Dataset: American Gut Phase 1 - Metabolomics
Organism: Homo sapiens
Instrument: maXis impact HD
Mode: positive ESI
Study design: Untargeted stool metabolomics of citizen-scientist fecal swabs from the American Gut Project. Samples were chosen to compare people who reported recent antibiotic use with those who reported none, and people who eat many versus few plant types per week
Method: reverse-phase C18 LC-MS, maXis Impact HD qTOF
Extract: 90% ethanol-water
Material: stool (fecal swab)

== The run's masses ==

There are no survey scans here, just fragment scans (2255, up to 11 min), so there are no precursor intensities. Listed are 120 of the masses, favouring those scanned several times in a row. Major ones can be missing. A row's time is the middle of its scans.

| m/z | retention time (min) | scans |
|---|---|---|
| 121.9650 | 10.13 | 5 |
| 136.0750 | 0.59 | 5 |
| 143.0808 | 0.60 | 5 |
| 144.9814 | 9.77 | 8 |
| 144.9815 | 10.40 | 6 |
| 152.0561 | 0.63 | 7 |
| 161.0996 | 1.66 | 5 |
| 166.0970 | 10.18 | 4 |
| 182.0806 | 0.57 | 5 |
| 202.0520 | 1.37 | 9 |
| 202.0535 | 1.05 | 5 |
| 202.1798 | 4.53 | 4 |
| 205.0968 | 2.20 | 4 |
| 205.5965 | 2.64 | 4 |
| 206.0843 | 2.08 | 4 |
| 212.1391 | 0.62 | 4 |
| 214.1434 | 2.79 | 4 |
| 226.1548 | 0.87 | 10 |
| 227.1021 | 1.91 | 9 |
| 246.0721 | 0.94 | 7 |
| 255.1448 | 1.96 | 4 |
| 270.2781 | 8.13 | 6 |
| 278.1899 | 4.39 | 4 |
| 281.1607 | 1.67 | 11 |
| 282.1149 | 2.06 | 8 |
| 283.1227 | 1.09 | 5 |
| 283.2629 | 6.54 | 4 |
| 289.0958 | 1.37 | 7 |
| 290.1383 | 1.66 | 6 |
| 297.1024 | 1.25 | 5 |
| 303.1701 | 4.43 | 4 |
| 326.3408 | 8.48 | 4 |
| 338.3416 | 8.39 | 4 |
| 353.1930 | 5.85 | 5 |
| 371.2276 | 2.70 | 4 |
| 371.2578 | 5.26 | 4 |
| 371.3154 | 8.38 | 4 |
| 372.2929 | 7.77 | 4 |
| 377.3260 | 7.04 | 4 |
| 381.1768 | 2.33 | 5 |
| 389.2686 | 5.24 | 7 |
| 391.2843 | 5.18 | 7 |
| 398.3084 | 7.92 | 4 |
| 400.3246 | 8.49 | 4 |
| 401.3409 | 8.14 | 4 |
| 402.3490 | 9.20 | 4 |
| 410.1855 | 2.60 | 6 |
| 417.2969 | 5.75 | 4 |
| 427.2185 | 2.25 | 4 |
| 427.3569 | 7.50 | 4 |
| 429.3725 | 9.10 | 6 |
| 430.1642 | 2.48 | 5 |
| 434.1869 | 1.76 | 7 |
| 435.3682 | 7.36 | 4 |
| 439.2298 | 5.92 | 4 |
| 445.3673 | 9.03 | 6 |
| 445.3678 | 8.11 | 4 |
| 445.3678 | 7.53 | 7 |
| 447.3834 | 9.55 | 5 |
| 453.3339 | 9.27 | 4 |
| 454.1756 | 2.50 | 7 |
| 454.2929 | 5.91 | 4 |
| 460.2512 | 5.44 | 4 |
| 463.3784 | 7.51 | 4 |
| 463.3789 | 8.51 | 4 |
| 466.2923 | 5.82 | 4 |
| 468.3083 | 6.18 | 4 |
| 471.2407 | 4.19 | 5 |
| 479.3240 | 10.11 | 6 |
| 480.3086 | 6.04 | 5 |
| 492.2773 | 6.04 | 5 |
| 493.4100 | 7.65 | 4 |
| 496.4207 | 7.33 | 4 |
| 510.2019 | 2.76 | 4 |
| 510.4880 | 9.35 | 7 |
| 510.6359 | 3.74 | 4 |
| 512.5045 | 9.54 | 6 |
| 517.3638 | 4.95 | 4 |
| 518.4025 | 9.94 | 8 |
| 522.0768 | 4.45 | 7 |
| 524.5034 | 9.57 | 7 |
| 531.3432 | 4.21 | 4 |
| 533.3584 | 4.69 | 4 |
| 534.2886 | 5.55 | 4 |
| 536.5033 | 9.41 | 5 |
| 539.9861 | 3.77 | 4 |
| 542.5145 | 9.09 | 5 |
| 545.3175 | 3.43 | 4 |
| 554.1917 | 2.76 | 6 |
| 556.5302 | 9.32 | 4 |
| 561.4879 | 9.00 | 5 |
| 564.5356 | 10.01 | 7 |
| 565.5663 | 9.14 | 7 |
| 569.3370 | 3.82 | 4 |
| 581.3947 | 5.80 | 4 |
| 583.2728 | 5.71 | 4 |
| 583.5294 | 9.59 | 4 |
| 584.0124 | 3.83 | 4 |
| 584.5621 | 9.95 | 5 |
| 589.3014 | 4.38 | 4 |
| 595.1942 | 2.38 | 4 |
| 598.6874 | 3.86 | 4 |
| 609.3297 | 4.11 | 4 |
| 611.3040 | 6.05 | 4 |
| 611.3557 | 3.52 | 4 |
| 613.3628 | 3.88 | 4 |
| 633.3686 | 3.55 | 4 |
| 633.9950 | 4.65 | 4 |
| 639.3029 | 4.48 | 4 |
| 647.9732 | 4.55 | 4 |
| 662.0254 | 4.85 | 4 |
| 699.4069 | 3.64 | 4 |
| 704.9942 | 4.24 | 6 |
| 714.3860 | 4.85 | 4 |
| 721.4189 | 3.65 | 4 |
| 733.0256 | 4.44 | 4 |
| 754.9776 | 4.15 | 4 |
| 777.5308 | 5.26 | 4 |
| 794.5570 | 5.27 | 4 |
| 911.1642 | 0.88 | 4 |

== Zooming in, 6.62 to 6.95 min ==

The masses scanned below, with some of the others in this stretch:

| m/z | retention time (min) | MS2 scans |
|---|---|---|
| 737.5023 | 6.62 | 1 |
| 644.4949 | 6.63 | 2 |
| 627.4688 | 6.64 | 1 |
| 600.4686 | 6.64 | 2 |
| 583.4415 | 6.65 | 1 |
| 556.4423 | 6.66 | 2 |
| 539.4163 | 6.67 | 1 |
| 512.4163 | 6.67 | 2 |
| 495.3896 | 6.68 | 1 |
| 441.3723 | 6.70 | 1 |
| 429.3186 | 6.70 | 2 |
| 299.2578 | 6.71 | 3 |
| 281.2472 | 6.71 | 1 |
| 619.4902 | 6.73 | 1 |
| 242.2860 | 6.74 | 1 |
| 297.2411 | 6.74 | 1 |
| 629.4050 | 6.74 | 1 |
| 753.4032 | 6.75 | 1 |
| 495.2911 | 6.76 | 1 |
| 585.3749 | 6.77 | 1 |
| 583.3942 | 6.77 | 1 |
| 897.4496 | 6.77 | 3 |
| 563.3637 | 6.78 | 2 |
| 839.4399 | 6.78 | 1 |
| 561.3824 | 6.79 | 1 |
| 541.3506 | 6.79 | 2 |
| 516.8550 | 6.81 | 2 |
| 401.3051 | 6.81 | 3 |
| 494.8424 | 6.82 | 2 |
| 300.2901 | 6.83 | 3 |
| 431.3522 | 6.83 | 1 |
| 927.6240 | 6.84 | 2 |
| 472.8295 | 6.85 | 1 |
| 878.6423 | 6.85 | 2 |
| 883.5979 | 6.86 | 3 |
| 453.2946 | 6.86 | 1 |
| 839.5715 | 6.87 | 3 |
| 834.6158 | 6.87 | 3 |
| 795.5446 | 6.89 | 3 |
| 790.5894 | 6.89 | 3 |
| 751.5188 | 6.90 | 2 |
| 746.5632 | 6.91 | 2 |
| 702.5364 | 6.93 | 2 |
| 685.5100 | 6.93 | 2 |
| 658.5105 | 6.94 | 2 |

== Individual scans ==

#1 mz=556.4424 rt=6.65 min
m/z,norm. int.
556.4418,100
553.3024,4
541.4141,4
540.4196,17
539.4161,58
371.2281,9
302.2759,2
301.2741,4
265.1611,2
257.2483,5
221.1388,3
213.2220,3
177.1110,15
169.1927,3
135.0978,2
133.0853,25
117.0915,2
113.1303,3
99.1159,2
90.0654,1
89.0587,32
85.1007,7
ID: [M+NH4]+ of C28H58O9; a weak lead is Octaethylene glycol monododecyl ether, CCCCCCCCCCCCOCCOCCOCCOCCOCCOCCOCCOCCO or something close to it. Confidence 0.63.
Fragment ions: m/z 85.1007 C6H13+ | m/z 89.0587 C4H9O2+ | m/z 133.0853 C6H13O3+ | m/z 177.1110 C8H17O4+ | m/z 213.2220 C14H29O+ | m/z 221.1388 C10H21O5+ | m/z 257.2483 C16H33O2+ | m/z 301.2741 C18H37O3+ | m/z 371.2281 C16H35O9+ (loss of C12H27N) | m/z 539.4161 C28H59O9+ (loss of NH3) | m/z 556.4418 precursor

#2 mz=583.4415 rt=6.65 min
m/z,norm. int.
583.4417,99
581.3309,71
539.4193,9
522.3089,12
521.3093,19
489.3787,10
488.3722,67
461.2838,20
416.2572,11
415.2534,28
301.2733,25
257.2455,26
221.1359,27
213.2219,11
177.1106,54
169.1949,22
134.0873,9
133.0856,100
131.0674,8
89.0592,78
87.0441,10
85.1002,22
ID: Polidocanol, CCCCCCCCCCCCOCCOCCOCCOCCOCCOCCOCCOCCOCCO or a close isomer (C30H62O10, [M+H]+). Confidence 0.92.
Fragment ions: m/z 85.1002 C6H13+ | m/z 87.0441 C4H7O2+ | m/z 89.0592 C4H9O2+ | m/z 133.0856 C6H13O3+ | m/z 169.1949 C12H25+ | m/z 177.1106 C8H17O4+ | m/z 213.2219 C14H29O+ | m/z 257.2455 C16H33O2+ | m/z 301.2733 C18H37O3+ | m/z 415.2534 C18H39O10+ (loss of C12H24) | m/z 489.3787 C27H53O7+ | m/z 583.4417 precursor
Candidates for C30H62O10 [M+H]+, with the chance of each: Polidocanol, CCCCCCCCCCCCOCCOCCOCCOCCOCCOCCOCCOCCOCCO, p=0.48 | something else, p=0.52

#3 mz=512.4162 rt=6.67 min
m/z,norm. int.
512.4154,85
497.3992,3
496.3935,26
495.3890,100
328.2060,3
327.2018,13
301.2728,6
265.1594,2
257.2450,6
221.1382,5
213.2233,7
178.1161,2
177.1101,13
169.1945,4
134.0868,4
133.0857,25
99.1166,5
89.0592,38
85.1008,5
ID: [M+NH4]+ of C26H54O8; a weak lead is Dodecylheptaglycol, CCCCCCCCCCCCOCCOCCOCCOCCOCCOCCOCCO or something close to it. Confidence 0.69.
Fragment ions: m/z 85.1008 C6H13+ | m/z 89.0592 C4H9O2+ | m/z 99.1166 C7H15+ | m/z 133.0857 C6H13O3+ | m/z 169.1945 C12H25+ | m/z 221.1382 C10H21O5+ | m/z 327.2018 C14H31O8+ (loss of C12H27N) | m/z 495.3890 C26H55O8+ (loss of NH3) | m/z 512.4154 precursor

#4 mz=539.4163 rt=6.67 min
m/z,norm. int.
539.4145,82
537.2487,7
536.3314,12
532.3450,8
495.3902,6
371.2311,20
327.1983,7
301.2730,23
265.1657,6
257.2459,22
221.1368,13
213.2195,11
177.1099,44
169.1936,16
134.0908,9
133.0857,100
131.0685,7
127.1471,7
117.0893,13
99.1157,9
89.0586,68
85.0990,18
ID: Elutes with scan 1, and the two masses fit one molecule, C28H58O9, as [M+NH4]+ there and [M+H]+ here. So this ion is probably C28H59O9+.
Fragment ions: m/z 89.0586 C4H9O2+ | m/z 99.1157 C7H15+ | m/z 127.1471 C9H19+ | m/z 133.0857 C6H13O3+ | m/z 169.1936 C12H25+ | m/z 213.2195 C14H29O+ | m/z 221.1368 C10H21O5+ | m/z 257.2459 C16H33O2+ | m/z 301.2730 C18H37O3+ | m/z 327.1983 C14H31O8+ | m/z 495.3902 C26H55O8+ (loss of C2H4O) | m/z 539.4145 precursor
Candidates for C28H58O9 [M+H]+, with the chance of each: Octaethylene glycol monododecyl ether, CCCCCCCCCCCCOCCOCCOCCOCCOCCOCCOCCOCCO, p=0.50 | something else, p=0.50

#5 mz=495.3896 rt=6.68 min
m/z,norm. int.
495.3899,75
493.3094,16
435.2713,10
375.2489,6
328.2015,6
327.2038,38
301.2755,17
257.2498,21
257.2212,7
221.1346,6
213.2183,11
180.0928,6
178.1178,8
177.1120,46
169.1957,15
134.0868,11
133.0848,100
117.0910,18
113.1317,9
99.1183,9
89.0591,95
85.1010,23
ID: Appears at about the same time as scan 3, and together they fit one molecule, C26H54O8, as [M+NH4]+ there and [M+H]+ here. So this ion is probably C26H55O8+.
Fragment ions: m/z 85.1010 C6H13+ | m/z 89.0591 C4H9O2+ | m/z 113.1317 C8H17+ | m/z 117.0910 C6H13O2+ | m/z 133.0848 C6H13O3+ | m/z 169.1957 C12H25+ | m/z 177.1120 C8H17O4+ | m/z 495.3899 precursor
Candidates for C26H54O8 [M+H]+, with the chance of each: Dodecylheptaglycol, CCCCCCCCCCCCOCCOCCOCCOCCOCCOCCOCCO, p=0.48 | something else, p=0.52

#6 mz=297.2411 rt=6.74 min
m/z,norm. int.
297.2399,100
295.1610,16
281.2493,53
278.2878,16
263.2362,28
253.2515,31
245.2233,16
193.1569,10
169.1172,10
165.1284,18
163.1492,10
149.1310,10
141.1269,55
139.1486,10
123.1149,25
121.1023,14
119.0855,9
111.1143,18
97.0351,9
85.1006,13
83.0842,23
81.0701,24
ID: Precursor loses CO2 to 253.2515. Low-mass fragments fit 139.1486 C10H19+, 85.1006 C6H13+, 81.0701 C6H9+. Formula: undetermined. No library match.

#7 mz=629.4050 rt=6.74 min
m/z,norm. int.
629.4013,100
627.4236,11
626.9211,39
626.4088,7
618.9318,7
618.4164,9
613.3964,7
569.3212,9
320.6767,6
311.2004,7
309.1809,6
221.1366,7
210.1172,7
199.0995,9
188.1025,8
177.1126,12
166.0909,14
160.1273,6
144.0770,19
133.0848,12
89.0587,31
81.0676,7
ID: Low-mass fragments fit 89.0587 C4H9O2+. Possible markers: 89.0587 (polyethylene glycol unit). Formula: undetermined. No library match.

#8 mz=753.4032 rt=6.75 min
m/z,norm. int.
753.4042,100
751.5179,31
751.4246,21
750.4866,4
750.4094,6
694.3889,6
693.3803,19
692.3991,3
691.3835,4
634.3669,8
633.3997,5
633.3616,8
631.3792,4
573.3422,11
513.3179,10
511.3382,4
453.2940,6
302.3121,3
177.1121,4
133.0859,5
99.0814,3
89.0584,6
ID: Precursor loses C2H4O2 to 693.3803, C6H12O6 to 573.3422. Low-mass fragments fit 133.0859 C6H13O3+. Possible markers: 133.0859 (polyethylene glycol unit). Formula: undetermined. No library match.

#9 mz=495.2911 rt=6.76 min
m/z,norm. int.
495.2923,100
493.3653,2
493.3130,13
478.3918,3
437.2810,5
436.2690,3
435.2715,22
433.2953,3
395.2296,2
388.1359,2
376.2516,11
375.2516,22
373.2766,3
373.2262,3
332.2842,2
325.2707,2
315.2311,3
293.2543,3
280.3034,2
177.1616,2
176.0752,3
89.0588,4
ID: Ion formula probably C25H44NaO8+. A better scan would help confirm this.

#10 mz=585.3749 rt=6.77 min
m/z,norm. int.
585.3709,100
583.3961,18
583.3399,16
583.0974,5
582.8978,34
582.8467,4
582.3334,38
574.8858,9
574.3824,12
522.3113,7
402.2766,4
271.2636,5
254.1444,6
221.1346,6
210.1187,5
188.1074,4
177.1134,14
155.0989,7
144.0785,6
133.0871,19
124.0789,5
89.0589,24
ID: Low-mass fragments fit 89.0589 C4H9O2+. Possible markers: 89.0589 (polyethylene glycol unit). Formula: undetermined. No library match.

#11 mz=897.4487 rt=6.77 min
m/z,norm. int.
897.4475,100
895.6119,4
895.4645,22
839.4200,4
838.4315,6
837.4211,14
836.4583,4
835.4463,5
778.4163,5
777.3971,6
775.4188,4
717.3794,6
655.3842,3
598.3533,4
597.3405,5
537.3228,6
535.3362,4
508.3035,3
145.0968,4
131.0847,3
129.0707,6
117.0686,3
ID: Ion formula probably C43H70NaO18+. A better scan would help confirm this. Confidence 0.70.
Fragment ions: m/z 117.0686 C9H9+ | m/z 131.0847 C10H11+ | m/z 508.3035 C28H44O8+• | m/z 535.3362 C32H48NaO5+ | m/z 717.3794 C37H58NaO12+ (loss of C6H12O6) | m/z 775.4188 C40H64NaO13+ (loss of C3H6O5) | m/z 777.3971 C39H62NaO14+ (loss of C4H8O4) | m/z 778.4163 C41H62O14+• | m/z 835.4463 C42H68NaO15+ (loss of CH2O3) | m/z 837.4211 C41H66NaO16+ (loss of C2H4O2) | m/z 897.4475 precursor

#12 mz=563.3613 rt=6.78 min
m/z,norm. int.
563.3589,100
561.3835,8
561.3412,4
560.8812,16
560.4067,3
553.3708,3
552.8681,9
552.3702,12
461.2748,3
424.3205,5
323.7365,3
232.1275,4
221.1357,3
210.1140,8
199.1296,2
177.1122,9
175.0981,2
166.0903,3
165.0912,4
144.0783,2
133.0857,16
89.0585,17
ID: Low-mass fragments fit 89.0585 C4H9O2+. Possible markers: 89.0585 (polyethylene glycol unit). Formula: undetermined. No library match.

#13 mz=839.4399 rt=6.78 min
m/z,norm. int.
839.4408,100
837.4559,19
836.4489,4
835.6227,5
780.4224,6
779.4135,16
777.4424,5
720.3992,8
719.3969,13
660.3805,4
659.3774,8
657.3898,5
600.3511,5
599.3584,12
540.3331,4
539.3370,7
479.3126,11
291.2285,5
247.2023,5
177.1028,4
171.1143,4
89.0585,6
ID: Ion formula probably C41H68NaO16+. A better scan would help confirm this. Confidence 0.80.
Fragment ions: m/z 89.0585 C4H9O2+ | m/z 247.2023 C15H28NaO+ | m/z 291.2285 C17H32NaO2+ | m/z 479.3126 C29H44NaO4+ | m/z 599.3584 C28H55O13+ | m/z 600.3511 C31H52O11+• | m/z 659.3774 C35H56NaO10+ (loss of C6H12O6) | m/z 660.3805 C35H57NaO10+• | m/z 720.3992 C37H61NaO12+• | m/z 777.4424 C40H66NaO13+ (loss of CH2O3) | m/z 779.4135 C39H64NaO14+ (loss of C2H4O2) | m/z 839.4408 precursor

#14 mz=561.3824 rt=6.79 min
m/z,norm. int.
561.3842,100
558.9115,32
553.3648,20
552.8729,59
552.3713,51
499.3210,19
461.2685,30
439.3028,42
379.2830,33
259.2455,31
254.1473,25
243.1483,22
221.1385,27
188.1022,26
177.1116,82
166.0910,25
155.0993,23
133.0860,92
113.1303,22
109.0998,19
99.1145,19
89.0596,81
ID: Low-mass fragments fit 133.0860 C6H13O3+, 89.0596 C4H9O2+. Possible markers: 133.0860 (polyethylene glycol unit), 89.0596 (polyethylene glycol unit). Formula: undetermined. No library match.

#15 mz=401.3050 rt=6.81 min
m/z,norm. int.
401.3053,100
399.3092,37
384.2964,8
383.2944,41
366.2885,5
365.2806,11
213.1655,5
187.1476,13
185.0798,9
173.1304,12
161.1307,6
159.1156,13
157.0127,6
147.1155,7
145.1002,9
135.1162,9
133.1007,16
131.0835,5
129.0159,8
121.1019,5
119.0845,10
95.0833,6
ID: Ion formula probably C26H41O3+. Confidence 0.83.
Fragment ions: m/z 119.0845 C9H11+ | m/z 121.1019 C9H13+ | m/z 133.1007 C10H13+ | m/z 135.1162 C10H15+ | m/z 145.1002 C11H13+ | m/z 147.1155 C11H15+ | m/z 159.1156 C12H15+ | m/z 187.1476 C14H19+ | m/z 365.2806 C26H37O+ (loss of 2 H2O) | m/z 366.2885 C26H38O+• | m/z 383.2944 C26H39O2+ (loss of H2O) | m/z 401.3053 precursor
Candidates, with the chance of each: CC(CCC(=O)O)C1CCC2C3CC=C4C(C)(C)C(=O)CCC4(C)C3CCC12C as [M+H]+, p=0.08 | CC=C1C(O)C2C(CCC3(C)C(C(C)CCC(=O)O)CCC23)C2(C)CCC(O)CC12 as [M+H-H2O]+, p=0.04 | something else, p=0.88

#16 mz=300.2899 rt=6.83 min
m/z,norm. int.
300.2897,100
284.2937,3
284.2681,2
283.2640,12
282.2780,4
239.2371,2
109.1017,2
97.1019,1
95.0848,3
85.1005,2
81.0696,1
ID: [M+H]+ of C18H37NO2; probably Palmitoylethanolamide, CCCCCCCCCCCCCCCC(=O)NCCO or a near isomer. Confidence 0.74.
Fragment ions: m/z 81.0696 C6H9+ | m/z 85.1005 C6H13+ | m/z 95.0848 C7H11+ | m/z 97.1019 C7H13+ | m/z 109.1017 C8H13+ | m/z 239.2371 C16H31O+ (loss of C2H7NO) | m/z 282.2780 C18H36NO+ (loss of H2O) | m/z 283.2640 C18H35O2+ (loss of NH3) | m/z 300.2897 precursor

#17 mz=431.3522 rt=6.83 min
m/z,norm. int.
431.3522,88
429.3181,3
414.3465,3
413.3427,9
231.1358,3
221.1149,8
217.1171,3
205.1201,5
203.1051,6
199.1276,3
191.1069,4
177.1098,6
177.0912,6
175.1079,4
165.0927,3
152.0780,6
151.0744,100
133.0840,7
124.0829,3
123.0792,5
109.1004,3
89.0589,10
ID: Ion C28H47O3+, likely [M+H]+ of C28H46O3; structure open. Confidence 0.83.
Fragment ions: m/z 123.0792 C8H11O+ | m/z 151.0744 C9H11O2+ | m/z 177.0912 C11H13O2+ | m/z 203.1051 C13H15O2+ | m/z 413.3427 C28H45O2+ (loss of H2O) | m/z 431.3522 precursor
Candidates for C28H46O3 [M+H]+, with the chance of each: Cc1c(O)cc2c(c1C)OC(C)(C(=O)CCC(C)CCCC(C)CCCC(C)C)CC2 (in silico), p=0.08 | Cc1c(O)cc2c(c1C)OC(C)(CCCC(C)CCCC(C)CCCC(C)C)CC2=O, p=0.04 | something else, p=0.88

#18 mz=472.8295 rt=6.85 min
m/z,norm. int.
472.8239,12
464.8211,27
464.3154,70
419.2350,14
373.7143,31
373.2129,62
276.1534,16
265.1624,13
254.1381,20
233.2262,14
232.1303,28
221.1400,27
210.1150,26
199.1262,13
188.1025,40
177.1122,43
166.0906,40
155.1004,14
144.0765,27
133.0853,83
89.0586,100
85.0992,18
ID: Low-mass fragments fit 89.0586 C4H9O2+. Possible markers: 89.0586 (polyethylene glycol unit). Formula: undetermined. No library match.

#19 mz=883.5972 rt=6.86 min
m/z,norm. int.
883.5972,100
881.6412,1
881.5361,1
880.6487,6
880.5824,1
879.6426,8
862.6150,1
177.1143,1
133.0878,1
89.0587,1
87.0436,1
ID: Ion formula probably C43H88NaO16+. Another ion of the same compound would help confirm this.

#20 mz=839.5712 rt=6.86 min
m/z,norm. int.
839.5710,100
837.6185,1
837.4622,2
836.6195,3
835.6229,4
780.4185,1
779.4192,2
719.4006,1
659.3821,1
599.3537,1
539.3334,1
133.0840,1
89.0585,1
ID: Ion formula probably C41H84NaO15+. Another ion of the same compound would help confirm this.

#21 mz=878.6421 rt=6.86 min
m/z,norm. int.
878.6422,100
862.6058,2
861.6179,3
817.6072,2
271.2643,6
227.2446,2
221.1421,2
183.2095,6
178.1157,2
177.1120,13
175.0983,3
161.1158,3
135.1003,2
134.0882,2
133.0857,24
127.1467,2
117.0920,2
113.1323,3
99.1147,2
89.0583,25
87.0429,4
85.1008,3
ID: Ion formula probably C43H92NO16+. Confidence 0.71.
Fragment ions: m/z 85.1008 C6H13+ | m/z 87.0429 C4H7O2+ | m/z 113.1323 C8H17+ | m/z 127.1467 C9H19+ | m/z 133.0857 C6H13O3+ | m/z 135.1003 C6H15O3+ | m/z 161.1158 C8H17O3+ | m/z 175.0983 C11H13NO+• | m/z 177.1120 C8H17O4+ | m/z 183.2095 C13H27+ | m/z 861.6179 C43H89O16+ (loss of NH3) | m/z 862.6058 C42H88NO16+ (loss of CH4) | m/z 878.6422 precursor
Candidates for C43H88O16 [M+NH4]+, with the chance of each: CCCCCCCCCCCCCOCCOCCOCCOCCOCCOCCOCCOCCOCCOCCOCCOCCOCCOCCOCCO, p=0.36 | CC(C)CCCCCCCCCCOCCOCCOCCOCCOCCOCCOCCOCCOCCOCCOCCOCCOCCOCCOCCO, p=0.07 | something else, p=0.57

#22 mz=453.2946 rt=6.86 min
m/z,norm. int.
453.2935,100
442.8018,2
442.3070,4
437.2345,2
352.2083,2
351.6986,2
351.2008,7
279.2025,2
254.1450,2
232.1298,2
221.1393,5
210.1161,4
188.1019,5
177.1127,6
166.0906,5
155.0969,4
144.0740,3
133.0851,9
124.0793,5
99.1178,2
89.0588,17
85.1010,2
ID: Low-mass fragments fit 89.0588 C4H9O2+, 85.1010 C6H13+. Possible markers: 89.0588 (polyethylene glycol unit). Formula: undetermined. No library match.

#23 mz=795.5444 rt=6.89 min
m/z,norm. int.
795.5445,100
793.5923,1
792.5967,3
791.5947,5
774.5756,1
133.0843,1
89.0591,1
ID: Ion formula probably C39H80NaO14+. Another ion of the same compound would help confirm this.

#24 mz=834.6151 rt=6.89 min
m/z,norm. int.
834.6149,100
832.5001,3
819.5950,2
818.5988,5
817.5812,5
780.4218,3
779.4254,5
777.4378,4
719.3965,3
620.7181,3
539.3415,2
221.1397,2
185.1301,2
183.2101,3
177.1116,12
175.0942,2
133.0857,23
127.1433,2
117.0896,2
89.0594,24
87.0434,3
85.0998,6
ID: Ion formula probably C41H88NO15+. A better scan would help confirm this. Confidence 0.73.
Fragment ions: m/z 87.0434 C4H7O2+ | m/z 89.0594 C4H9O2+ | m/z 133.0857 C6H13O3+ | m/z 177.1116 C8H17O4+ | m/z 183.2101 C13H27+ | m/z 817.5812 C41H85O15+ (loss of NH3) | m/z 834.6149 precursor
Candidates for C41H84O15 [M+NH4]+, with the chance of each: CCCCCCCCCCCCCOCCOCCOCCOCCOCCOCCOCCOCCOCCOCCOCCOCCOCCOCCO, p=0.30 | something else, p=0.70

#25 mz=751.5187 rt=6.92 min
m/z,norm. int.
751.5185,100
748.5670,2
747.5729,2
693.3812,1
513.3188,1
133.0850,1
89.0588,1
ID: Ion formula probably C37H76NaO13+. Another ion of the same compound would help confirm this.

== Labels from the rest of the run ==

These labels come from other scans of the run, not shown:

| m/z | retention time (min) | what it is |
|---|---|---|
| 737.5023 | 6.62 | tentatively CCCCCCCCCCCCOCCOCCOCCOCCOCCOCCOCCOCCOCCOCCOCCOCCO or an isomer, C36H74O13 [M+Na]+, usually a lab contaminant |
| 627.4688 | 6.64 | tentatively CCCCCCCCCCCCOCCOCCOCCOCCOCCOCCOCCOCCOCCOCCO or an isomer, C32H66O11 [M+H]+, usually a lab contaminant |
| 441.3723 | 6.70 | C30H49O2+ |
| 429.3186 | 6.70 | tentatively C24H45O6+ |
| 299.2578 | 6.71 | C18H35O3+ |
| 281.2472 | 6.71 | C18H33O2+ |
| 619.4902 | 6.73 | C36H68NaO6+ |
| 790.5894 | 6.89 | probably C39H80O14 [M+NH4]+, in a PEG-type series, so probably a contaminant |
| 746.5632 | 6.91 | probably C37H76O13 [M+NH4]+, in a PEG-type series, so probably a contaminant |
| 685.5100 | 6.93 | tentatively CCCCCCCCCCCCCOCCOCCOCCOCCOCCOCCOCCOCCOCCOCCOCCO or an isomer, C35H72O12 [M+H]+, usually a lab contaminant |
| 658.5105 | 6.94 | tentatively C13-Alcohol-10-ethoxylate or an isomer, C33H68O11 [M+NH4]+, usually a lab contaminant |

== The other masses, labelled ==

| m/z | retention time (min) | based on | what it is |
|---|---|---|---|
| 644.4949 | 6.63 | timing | probably [M+NH4]+ of the molecule that gives 627.4688 (tentatively CCCCCCCCCCCCOCCOCCOCCOCCOCCOCCOCCOCCOCCOCCO or an isomer), usually a lab contaminant |
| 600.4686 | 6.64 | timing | probably [M+NH4]+ of the molecule that gives 583.4415 (Polidocanol or an isomer), usually a lab contaminant |
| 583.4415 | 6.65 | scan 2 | Polidocanol or an isomer, C30H62O10 [M+H]+, usually a lab contaminant |
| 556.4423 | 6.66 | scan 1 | tentatively Octaethylene glycol monododecyl ether or an isomer, C28H58O9 [M+NH4]+, usually a lab contaminant |
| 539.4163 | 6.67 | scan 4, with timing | probably [M+H]+ of the molecule that gives 556.4423 (tentatively Octaethylene glycol monododecyl ether or an isomer), usually a lab contaminant |
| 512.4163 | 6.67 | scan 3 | tentatively Dodecylheptaglycol or an isomer, C26H54O8 [M+NH4]+, usually a lab contaminant |
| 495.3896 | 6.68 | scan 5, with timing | probably [M+H]+ of the molecule that gives 512.4163 (tentatively Dodecylheptaglycol or an isomer), usually a lab contaminant |
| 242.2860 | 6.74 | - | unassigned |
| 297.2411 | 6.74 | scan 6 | unassigned |
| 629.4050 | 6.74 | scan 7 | unassigned |
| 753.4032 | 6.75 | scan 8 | unassigned |
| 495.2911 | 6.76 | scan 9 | tentatively C25H44NaO8+ |
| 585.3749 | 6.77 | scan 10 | unassigned |
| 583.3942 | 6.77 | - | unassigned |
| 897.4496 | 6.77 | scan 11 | tentatively C43H70NaO18+ |
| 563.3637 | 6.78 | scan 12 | unassigned |
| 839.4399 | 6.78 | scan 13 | tentatively C41H68NaO16+ |
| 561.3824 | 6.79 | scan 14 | unassigned |
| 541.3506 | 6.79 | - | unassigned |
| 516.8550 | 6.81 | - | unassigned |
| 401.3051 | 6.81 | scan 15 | tentatively C26H41O3+ |
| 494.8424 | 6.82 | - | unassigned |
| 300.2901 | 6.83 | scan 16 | likely Palmitoylethanolamide or an isomer, C18H37NO2 [M+H]+ |
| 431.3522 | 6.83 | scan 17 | probably C28H46O3 [M+H]+ |
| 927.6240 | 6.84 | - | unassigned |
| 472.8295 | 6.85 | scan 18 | unassigned |
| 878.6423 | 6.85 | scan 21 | tentatively C43H92NO16+, in a PEG-type series, so probably a contaminant |
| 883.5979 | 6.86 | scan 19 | tentatively C43H88NaO16+ |
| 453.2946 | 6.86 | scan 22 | unassigned |
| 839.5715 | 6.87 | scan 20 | tentatively C41H84NaO15+ |
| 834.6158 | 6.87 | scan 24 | tentatively C41H88NO15+, in a PEG-type series, so probably a contaminant |
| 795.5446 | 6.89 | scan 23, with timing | probably [M+Na]+ of the molecule that gives 790.5894 (C39H80O14), in a PEG-type series, so probably a contaminant |
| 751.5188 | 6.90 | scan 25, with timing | probably [M+Na]+ of the molecule that gives 746.5632 (C37H76O13), in a PEG-type series, so probably a contaminant |
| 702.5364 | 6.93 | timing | probably [M+NH4]+ of the molecule that gives 685.5100 (C35H72O12), usually a lab contaminant |

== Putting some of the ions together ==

- At 6.64 min, 2 masses probably come from one molecule, tentatively CCCCCCCCCCCCOCCOCCOCCOCCOCCOCCOCCOCCOCCOCCO or an isomer (C32H66O11), usually a lab contaminant: 627.4688 [M+H]+ and 644.4949 [M+NH4]+.
- At 6.65 min, 2 masses probably come from one molecule, Polidocanol or an isomer (C30H62O10), usually a lab contaminant: 583.4415 [M+H]+ and 600.4686 [M+NH4]+.
- At 6.66 min, 2 masses probably come from one molecule, tentatively Octaethylene glycol monododecyl ether or an isomer (C28H58O9), usually a lab contaminant: 556.4423 [M+NH4]+ and 539.4163 [M+H]+.
- At 6.67 min, 2 masses probably come from one molecule, tentatively Dodecylheptaglycol or an isomer (C26H54O8), usually a lab contaminant: 512.4163 [M+NH4]+ and 495.3896 [M+H]+.
- At 6.89 min, 2 masses probably come from one molecule, C39H80O14, in a PEG-type series, so probably a contaminant: 790.5894 [M+NH4]+ and 795.5446 [M+Na]+.
- At 6.91 min, 2 masses probably come from one molecule, C37H76O13, in a PEG-type series, so probably a contaminant: 746.5632 [M+NH4]+ and 751.5188 [M+Na]+.
- At 6.93 min, 2 masses probably come from one molecule, tentatively CCCCCCCCCCCCCOCCOCCOCCOCCOCCOCCOCCOCCOCCOCCOCCO or an isomer (C35H72O12), usually a lab contaminant: 685.5100 [M+H]+ and 702.5364 [M+NH4]+.